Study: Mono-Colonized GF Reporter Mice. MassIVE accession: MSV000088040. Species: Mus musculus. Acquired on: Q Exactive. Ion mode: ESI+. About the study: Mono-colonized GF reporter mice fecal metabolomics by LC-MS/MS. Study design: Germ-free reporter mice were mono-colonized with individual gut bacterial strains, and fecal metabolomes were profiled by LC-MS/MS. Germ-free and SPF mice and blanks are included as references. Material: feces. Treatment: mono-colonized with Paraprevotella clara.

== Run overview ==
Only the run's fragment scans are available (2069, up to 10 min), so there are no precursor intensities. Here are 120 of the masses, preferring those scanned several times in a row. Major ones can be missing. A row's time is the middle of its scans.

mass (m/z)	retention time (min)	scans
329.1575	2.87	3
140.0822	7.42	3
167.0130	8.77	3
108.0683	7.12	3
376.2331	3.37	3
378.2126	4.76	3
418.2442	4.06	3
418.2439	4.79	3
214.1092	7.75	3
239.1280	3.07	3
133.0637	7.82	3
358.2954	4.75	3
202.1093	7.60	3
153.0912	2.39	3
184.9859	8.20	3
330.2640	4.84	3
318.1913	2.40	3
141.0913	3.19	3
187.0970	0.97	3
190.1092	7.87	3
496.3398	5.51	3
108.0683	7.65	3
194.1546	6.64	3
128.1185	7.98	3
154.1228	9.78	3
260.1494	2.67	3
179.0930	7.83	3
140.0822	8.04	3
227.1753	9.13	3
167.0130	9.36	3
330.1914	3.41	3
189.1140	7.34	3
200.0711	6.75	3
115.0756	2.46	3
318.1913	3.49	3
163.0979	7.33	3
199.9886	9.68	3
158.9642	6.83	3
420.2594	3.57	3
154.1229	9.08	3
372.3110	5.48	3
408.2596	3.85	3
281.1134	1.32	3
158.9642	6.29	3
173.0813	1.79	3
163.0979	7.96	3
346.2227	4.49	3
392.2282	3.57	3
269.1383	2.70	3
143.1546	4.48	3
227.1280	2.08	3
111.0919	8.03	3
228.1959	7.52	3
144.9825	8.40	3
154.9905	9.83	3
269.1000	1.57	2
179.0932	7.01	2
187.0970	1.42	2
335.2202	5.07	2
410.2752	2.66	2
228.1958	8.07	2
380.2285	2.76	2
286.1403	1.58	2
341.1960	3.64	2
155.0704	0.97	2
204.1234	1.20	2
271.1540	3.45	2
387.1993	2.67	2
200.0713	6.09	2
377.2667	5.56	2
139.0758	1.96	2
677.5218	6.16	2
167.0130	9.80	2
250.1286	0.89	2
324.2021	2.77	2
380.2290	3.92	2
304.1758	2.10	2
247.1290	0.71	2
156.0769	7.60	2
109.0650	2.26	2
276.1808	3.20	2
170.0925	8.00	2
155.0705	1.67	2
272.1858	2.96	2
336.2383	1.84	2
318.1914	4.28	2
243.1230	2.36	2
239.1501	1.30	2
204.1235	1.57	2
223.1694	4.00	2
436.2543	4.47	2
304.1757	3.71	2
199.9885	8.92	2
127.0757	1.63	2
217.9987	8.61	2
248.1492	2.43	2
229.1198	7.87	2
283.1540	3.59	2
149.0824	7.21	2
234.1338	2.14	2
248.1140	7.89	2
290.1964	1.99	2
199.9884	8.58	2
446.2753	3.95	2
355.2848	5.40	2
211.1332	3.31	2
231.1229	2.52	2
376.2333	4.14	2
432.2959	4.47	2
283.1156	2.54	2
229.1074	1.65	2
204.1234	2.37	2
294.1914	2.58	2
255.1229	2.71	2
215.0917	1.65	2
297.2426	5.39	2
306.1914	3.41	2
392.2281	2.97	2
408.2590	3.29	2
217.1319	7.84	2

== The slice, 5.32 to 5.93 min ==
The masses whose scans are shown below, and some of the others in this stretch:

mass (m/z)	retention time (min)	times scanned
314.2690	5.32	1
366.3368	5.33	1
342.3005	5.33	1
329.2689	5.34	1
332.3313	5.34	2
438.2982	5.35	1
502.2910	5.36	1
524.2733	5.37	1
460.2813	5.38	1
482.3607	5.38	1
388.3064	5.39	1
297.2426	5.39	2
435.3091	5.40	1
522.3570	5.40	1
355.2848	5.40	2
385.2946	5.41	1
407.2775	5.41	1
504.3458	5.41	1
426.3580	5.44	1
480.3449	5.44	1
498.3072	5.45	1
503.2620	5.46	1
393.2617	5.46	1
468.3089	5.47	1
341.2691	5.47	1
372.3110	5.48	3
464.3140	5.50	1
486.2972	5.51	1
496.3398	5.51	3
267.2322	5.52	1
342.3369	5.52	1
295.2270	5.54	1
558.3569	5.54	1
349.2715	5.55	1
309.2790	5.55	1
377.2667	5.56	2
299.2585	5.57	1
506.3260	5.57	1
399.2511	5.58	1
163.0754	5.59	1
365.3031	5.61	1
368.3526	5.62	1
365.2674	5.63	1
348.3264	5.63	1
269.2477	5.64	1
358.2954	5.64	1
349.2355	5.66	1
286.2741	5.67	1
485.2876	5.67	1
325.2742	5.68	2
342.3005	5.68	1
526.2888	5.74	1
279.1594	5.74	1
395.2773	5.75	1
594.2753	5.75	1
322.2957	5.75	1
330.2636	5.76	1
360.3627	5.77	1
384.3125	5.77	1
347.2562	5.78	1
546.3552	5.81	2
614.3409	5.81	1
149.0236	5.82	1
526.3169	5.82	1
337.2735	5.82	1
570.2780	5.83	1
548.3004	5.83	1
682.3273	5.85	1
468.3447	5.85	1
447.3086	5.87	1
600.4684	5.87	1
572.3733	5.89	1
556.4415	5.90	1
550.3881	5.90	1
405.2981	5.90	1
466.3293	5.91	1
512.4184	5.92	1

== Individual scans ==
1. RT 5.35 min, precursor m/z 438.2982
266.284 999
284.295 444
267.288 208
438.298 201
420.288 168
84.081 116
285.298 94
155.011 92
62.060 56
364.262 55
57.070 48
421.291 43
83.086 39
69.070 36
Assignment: [M+H]+ of C21H44NO6P. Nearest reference: LPE O-16:1; the fit is partial. Double-bond position and branching are not determined.
Annotated peaks: 438.298: precursor; 420.288: C21H43NO5P+ (H2O lost); 364.262: C18H39NO4P+ (C3H6O2 lost); 284.295: C18H38NO+ (C3H7O5P lost); 266.284: C18H36N+ (C3H9O6P lost); 155.011: C3H8O5P+; 84.081: C5H10N+; 83.086: C6H11+

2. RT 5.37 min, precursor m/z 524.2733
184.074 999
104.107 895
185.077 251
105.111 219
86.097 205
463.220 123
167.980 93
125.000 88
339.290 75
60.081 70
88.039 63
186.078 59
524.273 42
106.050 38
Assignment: Fragments with one fitting formula: 104.107 C5H14NO+, 88.039 C3H6NO2+, 86.097 C5H12N+, 60.081 C3H10N+. Commonly read as 104.107 (choline), though other structures fit.

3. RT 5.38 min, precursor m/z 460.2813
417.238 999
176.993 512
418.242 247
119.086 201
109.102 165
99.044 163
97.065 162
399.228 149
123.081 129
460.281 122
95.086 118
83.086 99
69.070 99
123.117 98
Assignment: Elutes with scan 1, and the two masses fit one molecule, C21H44NO6P, as [M+H]+ there and [M+Na]+ here. The ion is then C21H44NNaO6P+.
Annotated peaks: 460.281: precursor; 417.238: C19H39NaO6P+ (C2H5N lost); 399.228: C19H37NaO5P+ (C2H7NO lost); 176.993: C3H7NaO5P+; 123.117: C9H15+; 119.086: C9H11+; 109.102: C8H13+; 99.044: C5H7O2+; 97.065: C6H9O+; 95.086: C7H11+; 83.086: C6H11+; 69.070: C5H9+

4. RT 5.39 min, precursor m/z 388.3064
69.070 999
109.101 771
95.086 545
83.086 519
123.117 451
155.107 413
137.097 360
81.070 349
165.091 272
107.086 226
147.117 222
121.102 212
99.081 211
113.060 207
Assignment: Ion formula C21H42NO5+; adduct and structure open. (p = 0.99).
Annotated peaks: 165.091: C10H13O2+; 155.107: C9H15O2+; 147.117: C11H15+; 123.117: C9H15+; 113.060: C6H9O2+; 109.101: C8H13+; 107.086: C8H11+; 99.081: C6H11O+; 95.086: C7H11+; 83.086: C6H11+; 81.070: C6H9+; 69.070: C5H9+

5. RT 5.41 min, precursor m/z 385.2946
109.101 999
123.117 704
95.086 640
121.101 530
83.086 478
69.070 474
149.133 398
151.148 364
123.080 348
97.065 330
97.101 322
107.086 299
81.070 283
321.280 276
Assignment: Likely formula C22H40O5 ([M+H]+, ion C22H41O5+). (p = 0.86).
Annotated peaks: 321.280: C21H37O2+ (CH2O2 + H2O lost); 151.148: C11H19+; 149.133: C11H17+; 123.117: C9H15+; 109.101: C8H13+; 107.086: C8H11+; 97.101: C7H13+; 97.065: C6H9O+; 95.086: C7H11+; 83.086: C6H11+; 81.070: C6H9+; 69.070: C5H9+

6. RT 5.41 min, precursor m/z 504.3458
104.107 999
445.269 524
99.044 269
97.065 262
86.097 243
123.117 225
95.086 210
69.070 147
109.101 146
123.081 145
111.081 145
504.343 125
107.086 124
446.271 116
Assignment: A weak lead: LPC 18:1, C26H52NO7P, [M+H-H2O]+. (p = 0.58).
Annotated peaks: 504.343: precursor; 123.117: C9H15+; 111.081: C7H11O+; 109.101: C8H13+; 107.086: C8H11+; 104.107: C5H14NO+; 99.044: C5H7O2+; 97.065: C6H9O+; 95.086: C7H11+; 86.097: C5H12N+; 69.070: C5H9+

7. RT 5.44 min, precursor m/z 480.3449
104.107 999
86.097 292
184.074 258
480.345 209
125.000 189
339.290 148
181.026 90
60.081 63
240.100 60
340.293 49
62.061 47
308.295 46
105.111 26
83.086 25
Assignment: Ion formula C24H51NO6P+; adduct and structure open. (p = 1.00).
Annotated peaks: 480.345: precursor; 339.290: C21H39O3+; 308.295: C20H38NO+; 240.100: C8H19NO5P+; 184.074: C5H15NO4P+; 181.026: C5H10O5P+; 125.000: C2H6O4P+; 104.107: C5H14NO+; 86.097: C5H12N+; 62.061: C2H8NO+; 60.081: C3H10N+

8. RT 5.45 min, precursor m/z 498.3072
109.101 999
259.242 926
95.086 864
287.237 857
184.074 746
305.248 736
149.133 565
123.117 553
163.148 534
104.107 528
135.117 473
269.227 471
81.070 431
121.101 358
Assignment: Candidate ion formulas, none certain: C26H44NO8+, score 0.74. Under C26H44NO8+: assigned product ions: 305.248 C20H33O2+, 287.237 C20H31O+, 269.227 C20H29+, 259.242 C19H31+, 163.148 C12H19+, 149.133 C11H17+, 135.117 C10H15+, 123.117 C9H15+, 109.101 C8H13+, 95.086 C7H11+, 81.070 C6H9+.

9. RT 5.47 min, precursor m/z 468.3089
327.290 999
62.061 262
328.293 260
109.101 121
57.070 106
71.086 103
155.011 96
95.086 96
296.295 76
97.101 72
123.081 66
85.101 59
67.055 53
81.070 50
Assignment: LPE 17:0, C22H46NO7P, [M+H]+; lysophosphatidylethanolamine by its class-specific fragments. The spectrum gives chain length, not branching or attachment site.
Annotated peaks: 327.290: C20H39O3+ (C2H8NO4P lost); 296.295: C19H38NO+ (C3H9O6P lost); 155.011: C3H8O5P+; 109.101: C8H13+; 97.101: C7H13+; 95.086: C7H11+; 85.101: C6H13+; 81.070: C6H9+; 71.086: C5H11+; 67.055: C5H7+; 62.061: C2H8NO+; 57.070: C4H9+

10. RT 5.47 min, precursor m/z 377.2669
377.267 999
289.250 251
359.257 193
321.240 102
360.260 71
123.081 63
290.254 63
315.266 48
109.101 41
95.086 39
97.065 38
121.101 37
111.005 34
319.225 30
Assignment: Likely formula C21H38O4 ([M+Na]+, ion C21H38NaO4+). (p = 0.97).
Annotated peaks: 377.267: precursor; 359.257: C21H36NaO3+ (H2O lost); 321.240: C18H34NaO3+ (C3H4O lost); 319.225: C18H32NaO3+ (C3H6O lost); 315.266: C20H36NaO+ (CH2O3 lost); 289.250: C18H34NaO+ (C3H4O3 lost); 111.005: C3H4NaO3+; 109.101: C8H13+; 97.065: C6H9O+; 95.086: C7H11+

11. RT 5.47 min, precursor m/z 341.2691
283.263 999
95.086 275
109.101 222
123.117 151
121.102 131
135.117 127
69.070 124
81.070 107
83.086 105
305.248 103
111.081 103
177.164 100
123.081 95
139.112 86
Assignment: Likely formula C20H36O4 ([M+H]+, ion C20H37O4+). (p = 0.82).
Annotated peaks: 305.248: C20H33O2+ (2 H2O lost); 283.263: C18H35O2+ (C2H2O2 lost); 177.164: C13H21+ (C7H16O4 lost); 139.112: C9H15O+; 135.117: C10H15+; 123.117: C9H15+; 111.081: C7H11O+; 109.101: C8H13+; 95.086: C7H11+; 83.086: C6H11+; 81.070: C6H9+; 69.070: C5H9+

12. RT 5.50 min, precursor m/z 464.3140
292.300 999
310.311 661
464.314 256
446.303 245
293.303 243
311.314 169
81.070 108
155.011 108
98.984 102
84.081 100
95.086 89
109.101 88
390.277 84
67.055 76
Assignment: Likely formula C23H46NO6P ([M+H]+, ion C23H47NO6P+). (p = 0.97). Likely class: Glycerophospholipids.
Structure candidates for C23H46NO6P [M+H]+, most likely first: CCCCCC=CCC=CCCCCCCCCNCCOP(=O)(O)OCC(O)CO (in silico) 13%; not listed 87%
Annotated peaks: 464.314: precursor; 446.303: C23H45NO5P+ (H2O lost); 390.277: C20H41NO4P+ (C3H6O2 lost); 310.311: C20H40NO+ (C3H7O5P lost); 292.300: C20H38N+ (C3H9O6P lost); 155.011: C3H8O5P+; 109.101: C8H13+; 98.984: H4O4P+; 95.086: C7H11+; 84.081: C5H10N+; 81.070: C6H9+; 67.055: C5H7+

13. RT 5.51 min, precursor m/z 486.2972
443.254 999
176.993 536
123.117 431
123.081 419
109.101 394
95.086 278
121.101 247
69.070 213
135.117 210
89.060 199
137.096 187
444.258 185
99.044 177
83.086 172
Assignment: Comes out with scan 12, and together they fit one molecule, C23H46NO6P, as [M+H]+ there and [M+Na]+ here. Probably LPE O-18:2, C23H46NO6P, as [M+Na]+. This ion alone may not settle the call. (p = 0.84).
Annotated peaks: 443.254: C21H41NaO6P+ (C2H5N lost); 176.993: C3H7NaO5P+; 135.117: C10H15+; 123.117: C9H15+; 109.101: C8H13+; 99.044: C5H7O2+; 95.086: C7H11+; 83.086: C6H11+; 69.070: C5H9+

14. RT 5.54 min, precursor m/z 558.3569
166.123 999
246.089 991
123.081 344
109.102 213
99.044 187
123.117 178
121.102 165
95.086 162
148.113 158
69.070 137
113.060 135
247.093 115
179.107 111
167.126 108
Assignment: Fragments with one fitting formula: 166.123 C10H16NO+, 148.113 C10H14N+, 123.117 C9H15+, 113.060 C6H9O2+, 109.102 C8H13+, 99.044 C5H7O2+, 95.086 C7H11+, 69.070 C5H9+. Candidate ion formulas, none certain: C36H48NO4+, score 0.10.

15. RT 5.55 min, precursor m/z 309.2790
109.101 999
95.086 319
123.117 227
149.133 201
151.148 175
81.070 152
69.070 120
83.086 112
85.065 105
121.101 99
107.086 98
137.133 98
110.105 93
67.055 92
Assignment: Likely formula C20H36O2 ([M+H]+, ion C20H37O2+). (p = 0.94).
Annotated peaks: 151.148: C11H19+ (C9H18O2 lost); 149.133: C11H17+ (C9H20O2 lost); 137.133: C10H17+ (C10H20O2 lost); 123.117: C9H15+ (C11H22O2 lost); 109.101: C8H13+; 107.086: C8H11+; 95.086: C7H11+; 85.065: C5H9O+; 83.086: C6H11+; 81.070: C6H9+; 69.070: C5H9+; 67.055: C5H7+

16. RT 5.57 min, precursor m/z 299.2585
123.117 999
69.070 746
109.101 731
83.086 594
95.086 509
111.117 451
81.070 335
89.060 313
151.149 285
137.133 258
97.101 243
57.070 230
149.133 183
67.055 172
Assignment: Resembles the [M+H]+ spectrum of FA 16:1 (m/z 255.2319); the precursor differs by +C2H4O. 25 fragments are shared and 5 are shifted. So [M+H]+ of C18H34O3. The scaffold is a hypothesis.
Annotated peaks: 151.149: C11H19+ (C7H16O3 lost); 149.133: C11H17+; 137.133: C10H17+ (C8H18O3 lost); 123.117: C9H15+ (C9H20O3 lost); 111.117: C8H15+ (C10H20O3 lost); 109.101: C8H13+ (C10H22O3 lost); 97.101: C7H13+; 95.086: C7H11+; 83.086: C6H11+; 81.070: C6H9+; 69.070: C5H9+; 67.055: C5H7+; 57.070: C4H9+

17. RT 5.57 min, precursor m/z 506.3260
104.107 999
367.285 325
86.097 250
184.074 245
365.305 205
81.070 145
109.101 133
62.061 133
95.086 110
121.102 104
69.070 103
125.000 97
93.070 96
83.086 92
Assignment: Best ion formula, uncertain: C25H49NO7P+. (p = 0.70).
Annotated peaks: 367.285: C22H39O4+ (C3H10NO3P lost); 365.305: C23H41O3+ (C2H8NO4P lost); 184.074: C5H15NO4P+; 125.000: C2H6O4P+; 109.101: C8H13+; 104.107: C5H14NO+; 95.086: C7H11+; 93.070: C7H9+; 86.097: C5H12N+; 83.086: C6H11+; 81.070: C6H9+; 69.070: C5H9+; 62.061: C2H8NO+

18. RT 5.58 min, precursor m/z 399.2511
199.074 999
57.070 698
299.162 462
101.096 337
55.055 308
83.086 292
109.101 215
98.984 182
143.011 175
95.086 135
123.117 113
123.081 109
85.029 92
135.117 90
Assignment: C18H39O7P, seen as [M+H]+; assigned to Tri(butoxyethyl)phosphate, CCCCOCCOP(=O)(OCCOCCCC)OCCOCCCC. (p = 0.92).
Structure candidates for C18H39O7P [M+H]+, most likely first: Tri(butoxyethyl)phosphate, CCCCOCCOP(=O)(OCCOCCCC)OCCOCCCC 92%; not listed 8%
Annotated peaks: 299.162: C12H28O6P+ (C6H12O lost); 199.074: C6H16O5P+; 143.011: C2H8O5P+; 135.117: C10H15+; 123.117: C9H15+; 109.101: C8H13+; 101.096: C6H13O+; 98.984: H4O4P+; 95.086: C7H11+; 85.029: C4H5O2+; 83.086: C6H11+; 57.070: C4H9+; 55.055: C4H7+

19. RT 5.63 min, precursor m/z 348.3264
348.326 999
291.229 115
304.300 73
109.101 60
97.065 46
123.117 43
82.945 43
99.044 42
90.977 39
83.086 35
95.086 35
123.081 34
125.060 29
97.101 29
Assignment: Best ion formula, uncertain: C23H42NO+. (p = 0.73).
Annotated peaks: 348.326: precursor; 304.300: C21H38N+ (C2H4O lost); 123.117: C9H15+; 109.101: C8H13+; 97.101: C7H13+; 97.065: C6H9O+; 95.086: C7H11+; 83.086: C6H11+

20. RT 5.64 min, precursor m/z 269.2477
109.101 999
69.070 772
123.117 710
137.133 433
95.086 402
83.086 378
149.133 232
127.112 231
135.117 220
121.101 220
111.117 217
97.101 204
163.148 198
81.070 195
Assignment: Ion formula C17H33O2+; adduct and structure open. (p = 1.00).
Annotated peaks: 137.133: C10H17+ (C7H16O2 lost); 135.117: C10H15+; 127.112: C8H15O+ (C9H18O lost); 123.117: C9H15+ (C8H18O2 lost); 111.117: C8H15+ (C9H18O2 lost); 109.101: C8H13+ (C9H20O2 lost); 97.101: C7H13+ (C10H20O2 lost); 95.086: C7H11+ (C10H22O2 lost); 83.086: C6H11+ (C11H22O2 lost); 81.070: C6H9+ (C11H24O2 lost); 69.070: C5H9+

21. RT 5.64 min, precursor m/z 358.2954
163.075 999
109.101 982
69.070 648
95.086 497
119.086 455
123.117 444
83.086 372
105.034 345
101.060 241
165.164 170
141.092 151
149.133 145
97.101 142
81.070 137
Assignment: Ion formula C20H40NO4+; adduct and structure open. (p = 0.96).
Annotated peaks: 165.164: C12H21+ (C8H19NO4 lost); 163.075: C10H11O2+; 149.133: C11H17+; 141.092: C8H13O2+; 123.117: C9H15+; 119.086: C9H11+; 109.101: C8H13+; 105.034: C7H5O+; 101.060: C5H9O2+; 97.101: C7H13+; 95.086: C7H11+; 83.086: C6H11+; 81.070: C6H9+; 69.070: C5H9+

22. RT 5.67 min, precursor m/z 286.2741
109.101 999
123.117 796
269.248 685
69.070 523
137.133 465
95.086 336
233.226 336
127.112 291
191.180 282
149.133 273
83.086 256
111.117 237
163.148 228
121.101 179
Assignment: Likely formula C17H32O2 ([M+NH4]+, ion C17H36NO2+). (p = 0.96).
Annotated peaks: 269.248: C17H33O2+ (NH3 lost); 233.226: C17H29+ (2 H2O + NH3 lost); 191.180: C14H23+; 149.133: C11H17+; 137.133: C10H17+; 127.112: C8H15O+ (C9H21NO lost); 123.117: C9H15+; 111.117: C8H15+ (C9H21NO2 lost); 109.101: C8H13+; 95.086: C7H11+; 83.086: C6H11+; 69.070: C5H9+

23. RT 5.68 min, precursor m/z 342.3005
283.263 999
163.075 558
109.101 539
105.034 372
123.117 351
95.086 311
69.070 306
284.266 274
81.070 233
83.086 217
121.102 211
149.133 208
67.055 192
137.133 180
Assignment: Likely formula C20H36O3 ([M+NH4]+, ion C20H40NO3+). (p = 0.81).
Annotated peaks: 283.263: C18H35O2+ (C2H5NO lost); 149.133: C11H17+; 137.133: C10H17+; 123.117: C9H15+; 109.101: C8H13+; 105.034: C7H5O+; 95.086: C7H11+; 83.086: C6H11+; 81.070: C6H9+; 69.070: C5H9+; 67.055: C5H7+

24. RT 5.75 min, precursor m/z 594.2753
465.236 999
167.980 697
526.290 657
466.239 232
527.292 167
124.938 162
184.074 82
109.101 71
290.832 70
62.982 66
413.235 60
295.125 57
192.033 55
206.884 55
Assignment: Fragments with one fitting formula: 109.101 C8H13+.

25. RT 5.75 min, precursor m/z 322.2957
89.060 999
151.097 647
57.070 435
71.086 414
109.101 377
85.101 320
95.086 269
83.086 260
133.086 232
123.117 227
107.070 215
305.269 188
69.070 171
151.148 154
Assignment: Likely formula C17H36O4 ([M+NH4]+, ion C17H40NO4+). (p = 0.95). Likely class: Organooxygen compounds.
Structure candidates for C17H36O4 [M+NH4]+, most likely first: 2-[2-(2-undecoxyethoxy)ethoxy]ethanol, CCCCCCCCCCCOCCOCCOCCO 44%; 2-[2-[2-(8-methyldecoxy)ethoxy]ethoxy]ethanol, CCC(C)CCCCCCCOCCOCCOCCO 4%; not listed 52%
Annotated peaks: 305.269: C17H37O4+ (NH3 lost); 151.148: C11H19+; 151.097: C6H15O4+ (C11H25N lost); 123.117: C9H15+; 109.101: C8H13+; 107.070: C4H11O3+; 95.086: C7H11+; 85.101: C6H13+; 83.086: C6H11+; 71.086: C5H11+; 69.070: C5H9+; 57.070: C4H9+

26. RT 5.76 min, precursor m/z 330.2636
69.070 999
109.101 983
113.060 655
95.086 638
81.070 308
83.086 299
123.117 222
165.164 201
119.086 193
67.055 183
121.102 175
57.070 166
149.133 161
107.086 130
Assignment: Likely formula C18H32O4 ([M+NH4]+, ion C18H36NO4+). (p = 0.94).
Annotated peaks: 165.164: C12H21+ (C6H15NO4 lost); 149.133: C11H17+; 123.117: C9H15+; 119.086: C9H11+; 113.060: C6H9O2+; 109.101: C8H13+; 107.086: C8H11+; 95.086: C7H11+; 83.086: C6H11+; 81.070: C6H9+; 69.070: C5H9+; 67.055: C5H7+; 57.070: C4H9+

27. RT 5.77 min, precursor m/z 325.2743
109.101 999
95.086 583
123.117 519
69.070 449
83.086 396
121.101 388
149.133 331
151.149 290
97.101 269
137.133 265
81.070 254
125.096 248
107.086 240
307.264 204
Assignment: Appears at about the same time as scan 23, and together they fit one molecule, C20H36O3, as [M+NH4]+ there and [M+H]+ here. That would make the ion C20H37O3+.
Annotated peaks: 307.264: C20H35O2+ (H2O lost); 151.149: C11H19+ (C9H18O3 lost); 149.133: C11H17+ (C9H20O3 lost); 137.133: C10H17+ (C10H20O3 lost); 125.096: C8H13O+; 123.117: C9H15+; 109.101: C8H13+; 107.086: C8H11+; 97.101: C7H13+; 95.086: C7H11+; 83.086: C6H11+; 81.070: C6H9+; 69.070: C5H9+

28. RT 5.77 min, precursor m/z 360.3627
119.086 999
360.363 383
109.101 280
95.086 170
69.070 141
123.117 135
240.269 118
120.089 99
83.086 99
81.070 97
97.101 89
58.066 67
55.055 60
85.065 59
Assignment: Likely formula C25H46N ([M]+, ion C25H46N+). (p = 0.90).
Structure candidates for C25H46N [M]+, most likely first: (4-ethylphenyl)methyl-dimethyl-tetradecylazanium, CCCCCCCCCCCCCC[N+](C)(C)Cc1ccc(CC)cc1 21%; not listed 79%
Annotated peaks: 360.363: precursor; 240.269: C16H34N+ (C9H12 lost); 123.117: C9H15+; 119.086: C9H11+; 109.101: C8H13+; 97.101: C7H13+; 95.086: C7H11+; 83.086: C6H11+; 81.070: C6H9+; 69.070: C5H9+; 58.066: C3H8N+; 55.055: C4H7+

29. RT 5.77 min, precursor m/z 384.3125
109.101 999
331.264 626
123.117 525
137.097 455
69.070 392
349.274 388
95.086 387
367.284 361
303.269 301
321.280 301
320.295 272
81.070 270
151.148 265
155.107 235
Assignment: Ion formula C22H42NO4+; adduct and structure open. (p = 1.00).
Annotated peaks: 367.284: C22H39O4+ (NH3 lost); 349.274: C22H37O3+ (H2O + NH3 lost); 331.264: C22H35O2+ (2 H2O + NH3 lost); 321.280: C21H37O2+ (CH5NO2 lost); 320.295: C21H38NO+ (CH2O2 + H2O lost); 303.269: C21H35O+; 155.107: C9H15O2+; 151.148: C11H19+; 123.117: C9H15+; 109.101: C8H13+; 95.086: C7H11+; 81.070: C6H9+; 69.070: C5H9+

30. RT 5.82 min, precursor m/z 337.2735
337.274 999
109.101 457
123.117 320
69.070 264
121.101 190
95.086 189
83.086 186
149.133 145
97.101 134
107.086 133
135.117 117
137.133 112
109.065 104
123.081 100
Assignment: Ion formula C21H37O3+; adduct and structure open. (p = 0.99).
Annotated peaks: 337.274: precursor; 149.133: C11H17+ (C10H20O3 lost); 137.133: C10H17+; 135.117: C10H15+; 123.117: C9H15+; 109.101: C8H13+; 109.065: C7H9O+; 107.086: C8H11+; 97.101: C7H13+; 95.086: C7H11+; 83.086: C6H11+; 69.070: C5H9+

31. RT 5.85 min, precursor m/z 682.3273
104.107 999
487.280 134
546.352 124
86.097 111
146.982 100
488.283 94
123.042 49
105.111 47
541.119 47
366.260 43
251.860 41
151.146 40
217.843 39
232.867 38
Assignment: Fragments with one fitting formula: 104.107 C5H14NO+, 86.097 C5H12N+. Commonly read as 104.107 (choline), though other structures fit.

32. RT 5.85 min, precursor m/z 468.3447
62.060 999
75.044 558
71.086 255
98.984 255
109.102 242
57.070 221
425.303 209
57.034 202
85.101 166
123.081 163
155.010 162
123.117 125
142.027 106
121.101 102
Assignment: Best ion formula, uncertain: C23H51NO6P+. The call may need more than this one scan. (p = 0.53).
Annotated peaks: 425.303: C21H46O6P+ (C2H5N lost); 155.010: C3H8O5P+; 142.027: C2H9NO4P+; 123.117: C9H15+; 109.102: C8H13+; 98.984: H4O4P+; 85.101: C6H13+; 75.044: C3H7O2+; 71.086: C5H11+; 62.060: C2H8NO+; 57.070: C4H9+; 57.034: C3H5O+

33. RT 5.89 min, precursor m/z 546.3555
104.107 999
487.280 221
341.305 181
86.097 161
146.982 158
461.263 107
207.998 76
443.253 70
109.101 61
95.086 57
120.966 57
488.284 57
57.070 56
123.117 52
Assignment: [M+Na]+ of C26H54NO7P. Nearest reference: LPC 18:0; the fit is partial.
Annotated peaks: 487.280: C23H45NaO7P+ (C3H9N lost); 341.305: C21H41O3+; 146.982: C2H5NaO4P+; 109.101: C8H13+; 104.107: C5H14NO+; 95.086: C7H11+; 86.097: C5H12N+; 57.070: C4H9+

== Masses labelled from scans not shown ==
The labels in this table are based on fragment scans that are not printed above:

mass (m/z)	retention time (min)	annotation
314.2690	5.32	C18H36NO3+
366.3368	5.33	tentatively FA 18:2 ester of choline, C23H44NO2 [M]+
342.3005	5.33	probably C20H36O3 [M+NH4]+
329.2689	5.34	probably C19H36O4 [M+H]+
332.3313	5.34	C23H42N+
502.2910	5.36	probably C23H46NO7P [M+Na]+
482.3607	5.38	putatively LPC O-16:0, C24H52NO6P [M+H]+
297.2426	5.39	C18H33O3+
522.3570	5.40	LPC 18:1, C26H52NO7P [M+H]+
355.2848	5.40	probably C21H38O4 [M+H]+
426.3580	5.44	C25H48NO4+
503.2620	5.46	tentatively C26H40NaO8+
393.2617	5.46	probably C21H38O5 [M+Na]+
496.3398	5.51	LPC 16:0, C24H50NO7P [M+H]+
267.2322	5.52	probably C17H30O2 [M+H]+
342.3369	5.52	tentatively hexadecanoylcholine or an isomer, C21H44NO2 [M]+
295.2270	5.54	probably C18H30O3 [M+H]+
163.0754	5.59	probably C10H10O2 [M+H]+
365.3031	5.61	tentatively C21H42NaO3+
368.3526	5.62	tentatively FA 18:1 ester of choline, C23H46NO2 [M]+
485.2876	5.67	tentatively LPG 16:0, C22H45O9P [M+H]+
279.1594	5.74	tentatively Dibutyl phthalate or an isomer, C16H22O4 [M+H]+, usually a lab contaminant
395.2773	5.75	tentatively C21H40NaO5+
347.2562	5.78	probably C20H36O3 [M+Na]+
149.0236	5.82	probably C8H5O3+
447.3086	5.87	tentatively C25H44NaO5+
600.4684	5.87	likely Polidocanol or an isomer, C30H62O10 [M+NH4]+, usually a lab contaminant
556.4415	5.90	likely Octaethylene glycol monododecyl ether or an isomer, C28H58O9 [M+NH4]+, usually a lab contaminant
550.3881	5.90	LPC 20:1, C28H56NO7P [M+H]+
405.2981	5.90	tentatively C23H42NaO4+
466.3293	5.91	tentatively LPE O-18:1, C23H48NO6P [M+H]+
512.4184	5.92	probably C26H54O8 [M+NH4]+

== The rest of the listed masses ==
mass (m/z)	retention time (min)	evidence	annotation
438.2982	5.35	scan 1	tentatively LPE O-16:1 or an isomer, C21H44NO6P [M+H]+
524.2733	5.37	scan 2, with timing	probably [M+2Na-H]+ of the molecule that gives 502.2910 (C23H46NO7P)
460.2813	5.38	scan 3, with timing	probably [M+Na]+ of the molecule that gives 438.2982 (tentatively LPE O-16:1 or an isomer)
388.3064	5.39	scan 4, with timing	probably [M+NH4]+ of the molecule that gives 393.2617 (C21H38O5)
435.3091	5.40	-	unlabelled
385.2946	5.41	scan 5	probably C22H40O5 [M+H]+
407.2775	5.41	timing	probably [M+Na]+ of the molecule that gives 385.2946 (C22H40O5)
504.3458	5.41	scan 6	tentatively LPC 18:1, C26H52NO7P [M+H-H2O]+
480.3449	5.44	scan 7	C24H51NO6P+
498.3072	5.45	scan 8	unlabelled
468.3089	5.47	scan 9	LPE 17:0, C22H46NO7P [M+H]+
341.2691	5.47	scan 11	probably C20H36O4 [M+H]+
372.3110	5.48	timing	probably [M+NH4]+ of the molecule that gives 377.2667 (C21H38O4)
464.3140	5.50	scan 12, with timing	probably [M+H]+ of the molecule that gives 486.2972 (likely LPE O-18:2)
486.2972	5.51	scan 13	likely LPE O-18:2, C23H46NO6P [M+Na]+
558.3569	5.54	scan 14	unlabelled
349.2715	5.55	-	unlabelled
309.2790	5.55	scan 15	probably C20H36O2 [M+H]+
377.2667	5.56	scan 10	probably C21H38O4 [M+Na]+
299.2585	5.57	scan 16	probably C18H34O3 [M+H]+
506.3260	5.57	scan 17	tentatively C25H49NO7P+
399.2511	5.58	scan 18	Tri(butoxyethyl)phosphate, C18H39O7P [M+H]+, usually a lab contaminant
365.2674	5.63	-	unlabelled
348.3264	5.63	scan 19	tentatively C23H42NO+
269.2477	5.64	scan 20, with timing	probably [M+H]+ of the molecule that gives 286.2741 (C17H32O2)
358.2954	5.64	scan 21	C20H40NO4+
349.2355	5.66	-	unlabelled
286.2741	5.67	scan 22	probably C17H32O2 [M+NH4]+
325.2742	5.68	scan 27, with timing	probably [M+H]+ of the molecule that gives 342.3005 (C20H36O3)
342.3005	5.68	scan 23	probably C20H36O3 [M+NH4]+
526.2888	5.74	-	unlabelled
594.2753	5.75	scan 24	unlabelled
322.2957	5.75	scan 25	probably C17H36O4 [M+NH4]+
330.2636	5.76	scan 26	probably C18H32O4 [M+NH4]+
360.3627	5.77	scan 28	probably C25H46N [M]+
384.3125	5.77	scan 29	C22H42NO4+
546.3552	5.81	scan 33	tentatively LPC 18:0 or an isomer, C26H54NO7P [M+Na]+
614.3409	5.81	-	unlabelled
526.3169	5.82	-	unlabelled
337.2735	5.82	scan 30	C21H37O3+
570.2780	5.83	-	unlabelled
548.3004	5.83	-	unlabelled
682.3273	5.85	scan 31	unlabelled
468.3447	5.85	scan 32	tentatively C23H51NO6P+
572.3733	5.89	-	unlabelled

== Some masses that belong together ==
- At 5.35 min, 2 masses probably come from one molecule, tentatively LPE O-16:1 or an isomer (C21H44NO6P): 438.2982 [M+H]+ and 460.2813 [M+Na]+.
- At 5.36 min, 2 masses probably come from one molecule, C23H46NO7P: 502.2910 [M+Na]+ and 524.2733 [M+2Na-H]+.
- At 5.41 min, 2 masses probably come from one molecule, C22H40O5: 385.2946 [M+H]+ and 407.2775 [M+Na]+.
- At 5.46 min, 2 masses probably come from one molecule, C21H38O5: 393.2617 [M+Na]+ and 388.3064 [M+NH4]+.
- At 5.51 min, 2 masses probably come from one molecule, likely LPE O-18:2 (C23H46NO6P): 486.2972 [M+Na]+ and 464.3140 [M+H]+.
- At 5.56 min, 2 masses probably come from one molecule, C21H38O4: 377.2667 [M+Na]+ and 372.3110 [M+NH4]+.
- At 5.67 min, 2 masses probably come from one molecule, C17H32O2: 286.2741 [M+NH4]+ and 269.2477 [M+H]+.
- At 5.68 min, 2 masses probably come from one molecule, C20H36O3: 342.3005 [M+NH4]+ and 325.2742 [M+H]+.